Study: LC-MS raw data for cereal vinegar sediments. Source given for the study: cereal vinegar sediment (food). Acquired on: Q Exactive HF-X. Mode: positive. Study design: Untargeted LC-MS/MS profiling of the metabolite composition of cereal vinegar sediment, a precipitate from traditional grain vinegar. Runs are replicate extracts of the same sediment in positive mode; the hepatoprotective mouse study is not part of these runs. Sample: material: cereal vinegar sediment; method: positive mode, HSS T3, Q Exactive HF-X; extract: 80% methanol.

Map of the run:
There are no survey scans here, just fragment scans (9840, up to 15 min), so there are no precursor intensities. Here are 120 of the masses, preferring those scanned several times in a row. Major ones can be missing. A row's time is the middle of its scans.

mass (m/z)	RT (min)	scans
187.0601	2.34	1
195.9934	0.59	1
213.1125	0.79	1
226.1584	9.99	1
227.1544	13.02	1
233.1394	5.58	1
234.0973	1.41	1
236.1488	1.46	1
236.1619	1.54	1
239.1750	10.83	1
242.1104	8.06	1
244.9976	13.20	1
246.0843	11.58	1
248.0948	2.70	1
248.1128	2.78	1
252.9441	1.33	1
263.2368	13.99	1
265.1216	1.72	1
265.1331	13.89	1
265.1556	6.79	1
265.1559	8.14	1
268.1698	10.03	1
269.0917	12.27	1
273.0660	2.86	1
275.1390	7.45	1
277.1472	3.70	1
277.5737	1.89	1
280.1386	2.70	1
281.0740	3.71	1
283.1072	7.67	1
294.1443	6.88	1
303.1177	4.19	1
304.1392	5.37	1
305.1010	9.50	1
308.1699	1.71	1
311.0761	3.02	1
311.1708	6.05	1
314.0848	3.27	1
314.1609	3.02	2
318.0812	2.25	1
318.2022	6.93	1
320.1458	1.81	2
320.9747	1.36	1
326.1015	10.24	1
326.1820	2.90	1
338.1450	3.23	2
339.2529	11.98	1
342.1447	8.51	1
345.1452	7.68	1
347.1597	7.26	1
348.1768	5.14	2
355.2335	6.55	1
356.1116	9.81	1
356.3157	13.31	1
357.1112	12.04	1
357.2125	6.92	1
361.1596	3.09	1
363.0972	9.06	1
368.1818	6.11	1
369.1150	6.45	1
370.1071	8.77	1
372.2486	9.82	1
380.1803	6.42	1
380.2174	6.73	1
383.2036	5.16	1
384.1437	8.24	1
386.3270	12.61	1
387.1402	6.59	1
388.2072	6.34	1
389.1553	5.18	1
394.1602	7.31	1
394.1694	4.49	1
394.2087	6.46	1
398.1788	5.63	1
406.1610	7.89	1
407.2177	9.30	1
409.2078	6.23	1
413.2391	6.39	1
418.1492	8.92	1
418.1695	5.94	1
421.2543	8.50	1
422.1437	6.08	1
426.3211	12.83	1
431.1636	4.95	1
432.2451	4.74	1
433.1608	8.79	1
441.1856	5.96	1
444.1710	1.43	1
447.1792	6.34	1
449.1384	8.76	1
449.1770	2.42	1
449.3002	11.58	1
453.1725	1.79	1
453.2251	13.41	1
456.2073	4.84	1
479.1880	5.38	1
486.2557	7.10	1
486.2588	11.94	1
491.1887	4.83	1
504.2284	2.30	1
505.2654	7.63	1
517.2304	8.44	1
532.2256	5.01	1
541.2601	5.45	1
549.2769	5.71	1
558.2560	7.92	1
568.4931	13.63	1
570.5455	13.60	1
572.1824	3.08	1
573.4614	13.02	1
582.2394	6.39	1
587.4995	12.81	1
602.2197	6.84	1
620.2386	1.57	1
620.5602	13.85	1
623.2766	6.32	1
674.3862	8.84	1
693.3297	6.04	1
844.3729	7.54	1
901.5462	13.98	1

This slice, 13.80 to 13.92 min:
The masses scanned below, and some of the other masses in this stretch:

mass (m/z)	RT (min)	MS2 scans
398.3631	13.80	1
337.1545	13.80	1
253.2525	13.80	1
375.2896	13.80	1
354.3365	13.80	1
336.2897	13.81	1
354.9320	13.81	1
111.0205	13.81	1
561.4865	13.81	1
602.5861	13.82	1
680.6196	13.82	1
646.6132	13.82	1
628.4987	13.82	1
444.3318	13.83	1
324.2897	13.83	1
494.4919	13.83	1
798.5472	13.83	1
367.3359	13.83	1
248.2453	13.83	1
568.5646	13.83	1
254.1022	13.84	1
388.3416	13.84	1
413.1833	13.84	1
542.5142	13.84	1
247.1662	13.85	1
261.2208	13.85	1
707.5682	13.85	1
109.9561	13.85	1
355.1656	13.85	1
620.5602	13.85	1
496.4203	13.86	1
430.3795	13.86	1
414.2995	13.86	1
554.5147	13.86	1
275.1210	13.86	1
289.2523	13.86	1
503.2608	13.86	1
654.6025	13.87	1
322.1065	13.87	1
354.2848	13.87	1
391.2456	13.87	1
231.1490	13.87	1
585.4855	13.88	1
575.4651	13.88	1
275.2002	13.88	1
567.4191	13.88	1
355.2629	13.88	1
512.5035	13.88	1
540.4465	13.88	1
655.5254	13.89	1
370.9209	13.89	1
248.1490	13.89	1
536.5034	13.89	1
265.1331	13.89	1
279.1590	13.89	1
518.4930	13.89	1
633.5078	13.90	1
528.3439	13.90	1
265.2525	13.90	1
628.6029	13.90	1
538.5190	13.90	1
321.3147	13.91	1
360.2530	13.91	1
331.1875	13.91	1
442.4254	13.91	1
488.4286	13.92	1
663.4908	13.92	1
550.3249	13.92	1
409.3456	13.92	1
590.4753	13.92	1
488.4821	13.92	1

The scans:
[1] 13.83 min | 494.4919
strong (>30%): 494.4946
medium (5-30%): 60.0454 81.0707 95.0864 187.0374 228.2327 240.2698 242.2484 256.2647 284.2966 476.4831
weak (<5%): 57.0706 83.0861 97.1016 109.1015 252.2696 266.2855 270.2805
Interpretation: The ion is C32H64NO2+. Confidence 1.00. Class: Sphingolipids.
Peak formulas, by exact mass:
57.0706 C4H9+
60.0454 C2H6NO+
81.0707 C6H9+
83.0861 C6H11+
95.0864 C7H11+
97.1016 C7H13+
109.1015 C8H13+
228.2327 C14H30NO+
240.2698 C16H34N+
242.2484 C15H32NO+
252.2696 C17H34N+
256.2647 C16H34NO+
266.2855 C18H36N+
270.2805 C17H36NO+
284.2966 C18H38NO+
494.4946 precursor

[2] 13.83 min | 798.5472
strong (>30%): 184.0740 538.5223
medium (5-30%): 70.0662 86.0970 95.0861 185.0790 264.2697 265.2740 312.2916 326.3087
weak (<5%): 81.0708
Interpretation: C40H81NO12P+; most likely C40H80NO12P as [M+H]+. No structure assigned. Confidence 0.92.
Peak formulas, by exact mass:
70.0662 C4H8N+
81.0708 C6H9+
86.0970 C5H12N+
95.0861 C7H11+
184.0740 C5H15NO4P+
264.2697 C18H34N+
312.2916 C19H38NO2+
538.5223 C34H68NO3+

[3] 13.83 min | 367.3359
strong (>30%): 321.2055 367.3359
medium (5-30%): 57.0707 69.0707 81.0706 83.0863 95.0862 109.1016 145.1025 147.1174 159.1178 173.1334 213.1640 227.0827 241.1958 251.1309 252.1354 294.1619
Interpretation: Tentative composition C27H43+.

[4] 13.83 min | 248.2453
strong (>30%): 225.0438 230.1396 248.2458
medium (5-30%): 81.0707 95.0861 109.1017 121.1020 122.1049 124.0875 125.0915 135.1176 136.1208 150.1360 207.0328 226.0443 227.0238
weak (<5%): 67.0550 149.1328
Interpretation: Tentative composition C18H31+. What was isolated is the M+1 isotope of that ion.

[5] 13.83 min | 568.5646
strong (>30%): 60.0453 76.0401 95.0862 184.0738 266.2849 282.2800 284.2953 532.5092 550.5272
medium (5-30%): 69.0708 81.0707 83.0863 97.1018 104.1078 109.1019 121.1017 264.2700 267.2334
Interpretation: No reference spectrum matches. No formula scored well. Low-mass fragments fit 121.1017 C9H13+, 109.1019 C8H13+, 104.1078 C5H14NO+, 97.1018 C7H13+, 95.0862 C7H11+, 83.0863 C6H11+, 81.0707 C6H9+, 76.0401 C2H6NO2+.

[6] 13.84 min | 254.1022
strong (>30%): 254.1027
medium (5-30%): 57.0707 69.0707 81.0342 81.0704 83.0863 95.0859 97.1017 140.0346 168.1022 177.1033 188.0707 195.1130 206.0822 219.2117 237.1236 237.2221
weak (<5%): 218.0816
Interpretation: Tentative composition C12H16NO5+. Another ion of the same compound would help confirm this. Confidence 0.64.
Peak formulas, by exact mass:
57.0707 C4H9+
69.0707 C5H9+
81.0342 C5H5O+
81.0704 C6H9+
83.0863 C6H11+
95.0859 C7H11+
97.1017 C7H13+
140.0346 C6H6NO3+
168.1022 C9H14NO2+
188.0707 C11H10NO2+
206.0822 C11H12NO3+
218.0816 C12H12NO3+
254.1027 precursor

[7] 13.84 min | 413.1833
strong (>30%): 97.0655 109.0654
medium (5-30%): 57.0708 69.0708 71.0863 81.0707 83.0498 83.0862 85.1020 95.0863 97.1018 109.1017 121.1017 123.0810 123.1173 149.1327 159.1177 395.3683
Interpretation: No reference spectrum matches. Tentative formulas, best first: C19H30N2O6P+, score 0.17; C24H26N2NaO3+, score 0.10. Low-mass fragments fit 159.1177 C12H15+, 149.1327 C11H17+, 123.1173 C9H15+, 123.0810 C8H11O+, 121.1017 C9H13+, 109.1017 C8H13+, 109.0654 C7H9O+, 97.1018 C7H13+, 97.0655 C6H9O+, 95.0863 C7H11+, 85.1020 C6H13+, 83.0862 C6H11+, 83.0498 C5H7O+, 81.0707 C6H9+, 71.0863 C5H11+.

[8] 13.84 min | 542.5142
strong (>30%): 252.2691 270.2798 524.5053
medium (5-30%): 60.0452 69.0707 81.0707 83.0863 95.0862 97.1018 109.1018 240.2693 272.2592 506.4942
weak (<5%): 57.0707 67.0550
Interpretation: C33H68NO4+; most likely C33H67NO4 as [M+H]+. No structure assigned. Confidence 0.98.
Peak formulas, by exact mass:
57.0707 C4H9+
60.0452 C2H6NO+
67.0550 C5H7+
69.0707 C5H9+
81.0707 C6H9+
83.0863 C6H11+
95.0862 C7H11+
97.1018 C7H13+
109.1018 C8H13+
240.2693 C16H34N+
252.2691 C17H34N+
270.2798 C17H36NO+
272.2592 C16H34NO2+
506.4942 C33H64NO2+
524.5053 C33H66NO3+

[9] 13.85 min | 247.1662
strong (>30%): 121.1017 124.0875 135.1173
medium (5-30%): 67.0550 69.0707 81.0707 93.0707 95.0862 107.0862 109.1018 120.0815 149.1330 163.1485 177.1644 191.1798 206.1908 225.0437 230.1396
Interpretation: Tentative composition C12H19N6+. The call may need more than this one scan. Confidence 0.55.
Peak formulas, by exact mass:
67.0550 C5H7+
69.0707 C5H9+
81.0707 C6H9+
93.0707 C7H9+
95.0862 C7H11+
107.0862 C8H11+
109.1018 C8H13+
120.0815 C8H10N+
124.0875 C6H10N3+

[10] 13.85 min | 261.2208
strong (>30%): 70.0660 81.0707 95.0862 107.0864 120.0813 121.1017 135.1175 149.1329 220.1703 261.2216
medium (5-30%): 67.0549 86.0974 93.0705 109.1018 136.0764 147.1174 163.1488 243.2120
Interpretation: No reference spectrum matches. No formula scored well. Losses from the precursor: H2O to 243.2120. Low-mass fragments fit 163.1488 C12H19+, 149.1329 C11H17+, 147.1174 C11H15+, 135.1175 C10H15+, 121.1017 C9H13+, 109.1018 C8H13+, 107.0864 C8H11+, 95.0862 C7H11+, 93.0705 C7H9+, 81.0707 C6H9+, 67.0549 C5H7+.

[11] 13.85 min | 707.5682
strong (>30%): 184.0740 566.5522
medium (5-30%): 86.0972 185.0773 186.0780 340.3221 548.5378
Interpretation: The ion is C38H80N2O7P+. Confidence 0.92.
Peak formulas, by exact mass:
86.0972 C5H12N+
184.0740 C5H15NO4P+
340.3221 C21H42NO2+
566.5522 C36H72NO3+

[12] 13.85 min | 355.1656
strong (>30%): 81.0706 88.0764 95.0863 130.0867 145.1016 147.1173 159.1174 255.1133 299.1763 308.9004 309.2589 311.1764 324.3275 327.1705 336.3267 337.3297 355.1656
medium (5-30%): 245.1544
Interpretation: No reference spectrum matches. No formula scored well. Losses from the precursor: CO2 to 311.1764. Low-mass fragments fit 159.1174 C12H15+, 147.1173 C11H15+, 145.1016 C11H13+, 130.0867 C6H12NO2+, 95.0863 C7H11+, 88.0764 C4H10NO+, 81.0706 C6H9+.

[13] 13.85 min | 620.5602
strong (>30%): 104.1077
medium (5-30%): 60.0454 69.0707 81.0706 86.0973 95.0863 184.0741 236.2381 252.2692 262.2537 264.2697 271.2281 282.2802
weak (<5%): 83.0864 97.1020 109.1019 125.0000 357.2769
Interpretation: Tentative composition C39H74NO4+. Confidence 0.72.
Peak formulas, by exact mass:
60.0454 C2H6NO+
69.0707 C5H9+
81.0706 C6H9+
83.0864 C6H11+
86.0973 C5H12N+
95.0863 C7H11+
97.1020 C7H13+
104.1077 C5H14NO+
109.1019 C8H13+
236.2381 C16H30N+
252.2692 C17H34N+
262.2537 C18H32N+
264.2697 C18H34N+
271.2281 C16H31O3+
282.2802 C18H36NO+

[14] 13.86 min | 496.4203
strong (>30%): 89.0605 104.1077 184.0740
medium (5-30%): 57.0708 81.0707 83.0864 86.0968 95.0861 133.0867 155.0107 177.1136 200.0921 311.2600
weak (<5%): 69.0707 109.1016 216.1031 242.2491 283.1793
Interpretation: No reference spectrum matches. No formula scored well. Low-mass fragments fit 133.0867 C6H13O3+, 104.1077 C5H14NO+, 95.0861 C7H11+, 89.0605 C4H9O2+, 86.0968 C5H12N+, 83.0864 C6H11+, 81.0707 C6H9+.

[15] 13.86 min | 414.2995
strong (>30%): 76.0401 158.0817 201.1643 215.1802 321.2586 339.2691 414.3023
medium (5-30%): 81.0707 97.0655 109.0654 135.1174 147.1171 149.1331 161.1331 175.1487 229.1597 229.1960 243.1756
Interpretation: The ion is C26H40NO3+. Confidence 1.00.
Peak formulas, by exact mass:
76.0401 C2H6NO2+
81.0707 C6H9+
97.0655 C6H9O+
109.0654 C7H9O+
135.1174 C10H15+
147.1171 C11H15+
149.1331 C11H17+
158.0817 C7H12NO3+
161.1331 C12H17+
175.1487 C13H19+
201.1643 C15H21+
215.1802 C16H23+
229.1597 C16H21O+
229.1960 C17H25+
243.1756 C17H23O+
321.2586 C24H33+
339.2691 C24H35O+
414.3023 precursor

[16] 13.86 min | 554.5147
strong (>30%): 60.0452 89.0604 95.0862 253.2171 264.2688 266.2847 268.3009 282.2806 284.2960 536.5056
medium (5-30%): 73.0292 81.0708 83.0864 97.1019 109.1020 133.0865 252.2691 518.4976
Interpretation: C34H68NO4+; most likely C34H67NO4 as [M+H]+. No structure assigned. Confidence 0.93.
Peak formulas, by exact mass:
60.0452 C2H6NO+
73.0292 C3H5O2+
81.0708 C6H9+
83.0864 C6H11+
95.0862 C7H11+
97.1019 C7H13+
109.1020 C8H13+
252.2691 C17H34N+
253.2171 C16H29O2+
264.2688 C18H34N+
266.2847 C18H36N+
268.3009 C18H38N+
282.2806 C18H36NO+
284.2960 C18H38NO+
536.5056 C34H66NO3+

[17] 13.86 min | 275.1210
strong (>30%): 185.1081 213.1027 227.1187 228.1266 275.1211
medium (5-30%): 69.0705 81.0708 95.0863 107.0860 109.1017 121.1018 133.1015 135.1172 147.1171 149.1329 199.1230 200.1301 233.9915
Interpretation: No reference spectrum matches. Tentative formulas, best first: C15H19N2OS+, score 0.82. If right, neutral C15H18N2OS, [M+H]+. Under C15H19N2OS+: fragments: 227.1187 C14H15N2O+, 213.1027 C13H13N2O+, 199.1230 C13H15N2+, 185.1081 C12H13N2+, 149.1329 C11H17+, 147.1171 C11H15+, 135.1172 C10H15+, 133.1015 C10H13+, 121.1018 C9H13+, 109.1017 C8H13+, 107.0860 C8H11+, 95.0863 C7H11+, 81.0708 C6H9+, 69.0705 C5H9+. Losses from the precursor: CH4S to 227.1187.

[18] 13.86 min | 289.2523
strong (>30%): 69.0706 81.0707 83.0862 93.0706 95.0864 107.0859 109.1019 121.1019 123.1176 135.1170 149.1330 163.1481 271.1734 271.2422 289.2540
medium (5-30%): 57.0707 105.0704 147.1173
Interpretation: The ion is C20H33O+. Confidence 1.00.
Peak formulas, by exact mass:
57.0707 C4H9+
69.0706 C5H9+
81.0707 C6H9+
83.0862 C6H11+
93.0706 C7H9+
95.0864 C7H11+
105.0704 C8H9+
107.0859 C8H11+
109.1019 C8H13+
121.1019 C9H13+
123.1176 C9H15+
135.1170 C10H15+
147.1173 C11H15+
149.1330 C11H17+
163.1481 C12H19+
289.2540 precursor

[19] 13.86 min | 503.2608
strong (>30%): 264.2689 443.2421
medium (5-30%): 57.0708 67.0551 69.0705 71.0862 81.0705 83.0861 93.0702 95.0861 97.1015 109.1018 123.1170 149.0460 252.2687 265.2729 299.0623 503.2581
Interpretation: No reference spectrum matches. Tentative formulas, best first: C24H35N6O6+, score 0.14. Losses from the precursor: C2H4O2 to 443.2421. Low-mass fragments fit 149.0460 C6H5N4O+, 123.1170 C9H15+, 109.1018 C8H13+, 97.1015 C7H13+, 95.0861 C7H11+, 93.0702 C7H9+, 83.0861 C6H11+, 81.0705 C6H9+, 71.0862 C5H11+, 69.0705 C5H9+, 67.0551 C5H7+.

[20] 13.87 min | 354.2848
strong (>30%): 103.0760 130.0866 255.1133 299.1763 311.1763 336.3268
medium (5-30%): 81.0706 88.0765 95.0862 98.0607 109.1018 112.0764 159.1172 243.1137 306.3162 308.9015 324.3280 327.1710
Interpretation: Tentative composition C17H40NO6+. The call may need more than this one scan. Much of the strong signal is not assigned to this ion.

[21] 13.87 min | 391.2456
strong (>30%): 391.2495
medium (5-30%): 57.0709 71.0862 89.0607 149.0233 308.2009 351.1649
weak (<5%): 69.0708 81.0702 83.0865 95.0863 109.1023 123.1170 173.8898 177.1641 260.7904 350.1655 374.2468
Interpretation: Tentative composition C21H36NaO5+. Confidence 0.62.
Peak formulas, by exact mass:
57.0709 C4H9+
69.0708 C5H9+
71.0862 C5H11+
81.0702 C6H9+
83.0865 C6H11+
95.0863 C7H11+
109.1023 C8H13+
123.1170 C9H15+
149.0233 C8H5O3+
177.1641 C13H21+
391.2495 precursor

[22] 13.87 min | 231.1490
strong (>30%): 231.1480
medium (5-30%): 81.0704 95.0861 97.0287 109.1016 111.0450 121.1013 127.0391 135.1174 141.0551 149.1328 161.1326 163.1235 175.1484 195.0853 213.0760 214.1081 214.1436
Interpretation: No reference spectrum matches. No formula scored well. Low-mass fragments fit 163.1235 C10H15N2+, 149.1328 C11H17+, 135.1174 C10H15+, 121.1013 C9H13+, 109.1016 C8H13+, 95.0861 C7H11+, 81.0704 C6H9+.

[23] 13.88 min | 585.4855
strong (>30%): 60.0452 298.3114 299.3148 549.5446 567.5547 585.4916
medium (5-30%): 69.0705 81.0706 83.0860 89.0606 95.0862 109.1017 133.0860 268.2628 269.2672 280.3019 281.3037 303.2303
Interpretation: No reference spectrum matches. No formula scored well. Low-mass fragments fit 109.1017 C8H13+, 95.0862 C7H11+, 89.0606 C4H9O2+, 83.0860 C6H11+, 81.0706 C6H9+, 69.0705 C5H9+.

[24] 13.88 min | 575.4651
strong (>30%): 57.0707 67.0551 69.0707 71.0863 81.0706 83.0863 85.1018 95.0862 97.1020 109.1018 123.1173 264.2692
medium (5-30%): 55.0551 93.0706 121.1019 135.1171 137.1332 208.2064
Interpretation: Tentative composition C36H63O5+.
Peak formulas, by exact mass:
55.0551 C4H7+
57.0707 C4H9+
67.0551 C5H7+
69.0707 C5H9+
71.0863 C5H11+
81.0706 C6H9+
83.0863 C6H11+
85.1018 C6H13+
93.0706 C7H9+
95.0862 C7H11+
97.1020 C7H13+
109.1018 C8H13+
121.1019 C9H13+
123.1173 C9H15+
135.1171 C10H15+
137.1332 C10H17+

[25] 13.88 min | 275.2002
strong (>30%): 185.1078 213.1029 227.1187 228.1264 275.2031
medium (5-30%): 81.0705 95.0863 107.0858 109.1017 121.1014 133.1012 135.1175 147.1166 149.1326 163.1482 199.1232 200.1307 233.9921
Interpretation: Tentative composition C18H27O2+.

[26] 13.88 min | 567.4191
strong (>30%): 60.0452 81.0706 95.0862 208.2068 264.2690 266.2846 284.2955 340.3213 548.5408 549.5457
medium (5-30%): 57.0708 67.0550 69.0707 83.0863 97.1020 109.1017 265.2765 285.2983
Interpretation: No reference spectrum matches. No formula scored well. Low-mass fragments fit 109.1017 C8H13+, 97.1020 C7H13+, 95.0862 C7H11+, 83.0863 C6H11+, 81.0706 C6H9+, 69.0707 C5H9+, 67.0550 C5H7+, 60.0452 C2H6NO+.

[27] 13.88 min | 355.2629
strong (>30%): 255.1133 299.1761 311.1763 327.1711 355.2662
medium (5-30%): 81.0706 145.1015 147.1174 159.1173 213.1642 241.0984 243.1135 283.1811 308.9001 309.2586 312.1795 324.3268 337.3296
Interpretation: Tentative composition C24H35O2+. Much of the strong signal is not assigned to this ion.

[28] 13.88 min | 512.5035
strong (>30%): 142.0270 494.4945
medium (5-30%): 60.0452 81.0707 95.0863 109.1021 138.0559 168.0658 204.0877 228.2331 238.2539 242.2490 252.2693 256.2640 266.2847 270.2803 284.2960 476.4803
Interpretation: [M+H]+ of Cer 32:0;O2, C32H65NO3. Confidence 0.94.
Peak formulas, by exact mass:
60.0452 C2H6NO+
81.0707 C6H9+
95.0863 C7H11+
109.1021 C8H13+
228.2331 C14H30NO+
238.2539 C16H32N+
242.2490 C15H32NO+
252.2693 C17H34N+
256.2640 C16H34NO+
266.2847 C18H36N+
270.2803 C17H36NO+
284.2960 C18H38NO+
494.4945 C32H64NO2+

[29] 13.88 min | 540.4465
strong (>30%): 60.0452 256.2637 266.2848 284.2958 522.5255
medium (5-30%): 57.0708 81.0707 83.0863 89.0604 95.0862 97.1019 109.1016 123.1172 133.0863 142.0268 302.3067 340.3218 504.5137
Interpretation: Tentative composition C28H62NO8+. The call may need more than this one scan. Confidence 0.54.
Peak formulas, by exact mass:
57.0708 C4H9+
81.0707 C6H9+
83.0863 C6H11+
95.0862 C7H11+
97.1019 C7H13+
109.1016 C8H13+
123.1172 C9H15+
256.2637 C16H34NO+
266.2848 C18H36N+
284.2958 C18H38NO+
302.3067 C18H40NO2+

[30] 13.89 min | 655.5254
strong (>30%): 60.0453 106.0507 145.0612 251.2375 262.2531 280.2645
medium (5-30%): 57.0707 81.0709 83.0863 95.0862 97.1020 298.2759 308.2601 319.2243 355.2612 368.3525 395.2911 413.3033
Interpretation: C37H71N2O7+; most likely C37H70N2O7 as [M+H]+. No structure assigned. Confidence 0.97.
Peak formulas, by exact mass:
57.0707 C4H9+
60.0453 C2H6NO+
81.0709 C6H9+
83.0863 C6H11+
95.0862 C7H11+
97.1020 C7H13+
106.0507 C3H8NO3+
145.0612 C5H9N2O3+
251.2375 C17H31O+
262.2531 C18H32N+
280.2645 C18H34NO+
298.2759 C18H36NO2+
308.2601 C19H34NO2+
319.2243 C15H31N2O5+
355.2612 C19H35N2O4+
395.2911 C22H39N2O4+
413.3033 C22H41N2O5+

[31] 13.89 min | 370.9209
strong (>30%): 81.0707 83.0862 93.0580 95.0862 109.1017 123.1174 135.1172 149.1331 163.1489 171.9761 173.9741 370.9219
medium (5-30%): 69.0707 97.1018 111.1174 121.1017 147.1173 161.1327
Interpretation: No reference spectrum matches. No formula scored well. Low-mass fragments fit 163.1489 C12H19+, 161.1327 C12H17+, 149.1331 C11H17+, 147.1173 C11H15+, 135.1172 C10H15+, 123.1174 C9H15+, 121.1017 C9H13+, 111.1174 C8H15+, 109.1017 C8H13+, 97.1018 C7H13+, 95.0862 C7H11+, 83.0862 C6H11+, 81.0707 C6H9+, 69.0707 C5H9+.

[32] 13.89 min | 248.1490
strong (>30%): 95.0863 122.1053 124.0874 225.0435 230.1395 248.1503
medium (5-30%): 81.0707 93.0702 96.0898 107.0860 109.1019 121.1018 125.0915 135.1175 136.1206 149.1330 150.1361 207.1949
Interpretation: C11H22NO5+; most likely C11H21NO5 as [M+H]+. No structure assigned.

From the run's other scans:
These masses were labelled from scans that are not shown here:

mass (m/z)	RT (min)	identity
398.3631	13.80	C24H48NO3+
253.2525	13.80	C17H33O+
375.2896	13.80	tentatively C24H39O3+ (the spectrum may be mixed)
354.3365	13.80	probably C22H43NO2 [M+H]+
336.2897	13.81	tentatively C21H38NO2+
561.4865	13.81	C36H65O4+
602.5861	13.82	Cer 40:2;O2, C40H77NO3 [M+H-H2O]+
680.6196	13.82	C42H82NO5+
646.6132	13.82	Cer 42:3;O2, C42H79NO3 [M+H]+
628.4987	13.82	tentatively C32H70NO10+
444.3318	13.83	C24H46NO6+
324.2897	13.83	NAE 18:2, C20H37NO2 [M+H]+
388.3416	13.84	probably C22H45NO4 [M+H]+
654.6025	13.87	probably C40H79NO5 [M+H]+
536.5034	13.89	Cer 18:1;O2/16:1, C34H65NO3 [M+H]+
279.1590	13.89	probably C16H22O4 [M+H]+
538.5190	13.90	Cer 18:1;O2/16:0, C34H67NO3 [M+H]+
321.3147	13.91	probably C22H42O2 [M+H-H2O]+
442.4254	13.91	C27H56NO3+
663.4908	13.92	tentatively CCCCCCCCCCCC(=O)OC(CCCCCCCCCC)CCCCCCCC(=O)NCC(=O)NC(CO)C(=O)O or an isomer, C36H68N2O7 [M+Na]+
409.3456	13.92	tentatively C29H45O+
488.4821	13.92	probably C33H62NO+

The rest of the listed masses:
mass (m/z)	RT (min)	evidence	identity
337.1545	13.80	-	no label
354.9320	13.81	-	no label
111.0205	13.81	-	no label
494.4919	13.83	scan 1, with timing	probably [M+H-H2O]+ of the molecule that gives 512.5035 (Cer 32:0;O2)
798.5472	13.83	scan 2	probably C40H80NO12P [M+H]+
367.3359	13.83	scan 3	tentatively C27H43+
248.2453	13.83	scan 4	perhaps an isotope peak of C18H31+
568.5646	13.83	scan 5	no label
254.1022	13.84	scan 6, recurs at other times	tentatively C12H16NO5+ (perhaps background, or a peak's tail)
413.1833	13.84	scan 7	no label
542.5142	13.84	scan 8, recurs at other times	probably C33H67NO4 [M+H]+ (perhaps background, or a peak's tail)
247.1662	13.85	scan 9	tentatively C12H19N6+
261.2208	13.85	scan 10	no label
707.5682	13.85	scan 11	C38H80N2O7P+
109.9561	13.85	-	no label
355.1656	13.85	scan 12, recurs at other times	no label (perhaps background, or a peak's tail)
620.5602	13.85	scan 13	tentatively C39H74NO4+
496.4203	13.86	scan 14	no label
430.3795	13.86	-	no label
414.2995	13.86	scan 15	C26H40NO3+
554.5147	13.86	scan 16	probably C34H67NO4 [M+H]+
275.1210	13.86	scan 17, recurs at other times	no label (perhaps background, or a peak's tail)
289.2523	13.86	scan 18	C20H33O+
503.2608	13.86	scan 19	no label
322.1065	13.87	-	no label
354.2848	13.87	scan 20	tentatively C17H40NO6+ (the spectrum may be mixed)
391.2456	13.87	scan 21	tentatively C21H36NaO5+
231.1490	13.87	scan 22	no label
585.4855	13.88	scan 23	no label
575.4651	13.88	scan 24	tentatively C36H63O5+
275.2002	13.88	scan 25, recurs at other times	tentatively C18H27O2+ (perhaps background, or a peak's tail)
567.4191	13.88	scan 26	no label
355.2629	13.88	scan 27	tentatively C24H35O2+ (the spectrum may be mixed)
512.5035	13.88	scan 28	Cer 32:0;O2, C32H65NO3 [M+H]+
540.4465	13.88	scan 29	tentatively C28H62NO8+
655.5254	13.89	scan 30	probably C37H70N2O7 [M+H]+
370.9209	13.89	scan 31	no label
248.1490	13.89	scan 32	probably C11H21NO5 [M+H]+
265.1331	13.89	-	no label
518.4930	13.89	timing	probably [M+H-H2O]+ of the molecule that gives 536.5034 (Cer 18:1;O2/16:1)
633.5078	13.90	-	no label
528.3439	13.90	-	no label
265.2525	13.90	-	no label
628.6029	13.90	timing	probably [M+H-H2O]+ of the molecule that gives 646.6132 (Cer 42:3;O2)
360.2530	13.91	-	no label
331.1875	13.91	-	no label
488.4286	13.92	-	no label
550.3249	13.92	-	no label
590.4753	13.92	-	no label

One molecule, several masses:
- At 13.82 min, 2 masses probably come from one molecule, Cer 42:3;O2 (C42H79NO3): 646.6132 [M+H]+ and 628.6029 [M+H-H2O]+.
- At 13.88 min, 2 masses probably come from one molecule, Cer 32:0;O2 (C32H65NO3): 512.5035 [M+H]+ and 494.4919 [M+H-H2O]+.
- At 13.89 min, 2 masses probably come from one molecule, Cer 18:1;O2/16:1 (C34H65NO3): 536.5034 [M+H]+ and 518.4930 [M+H-H2O]+.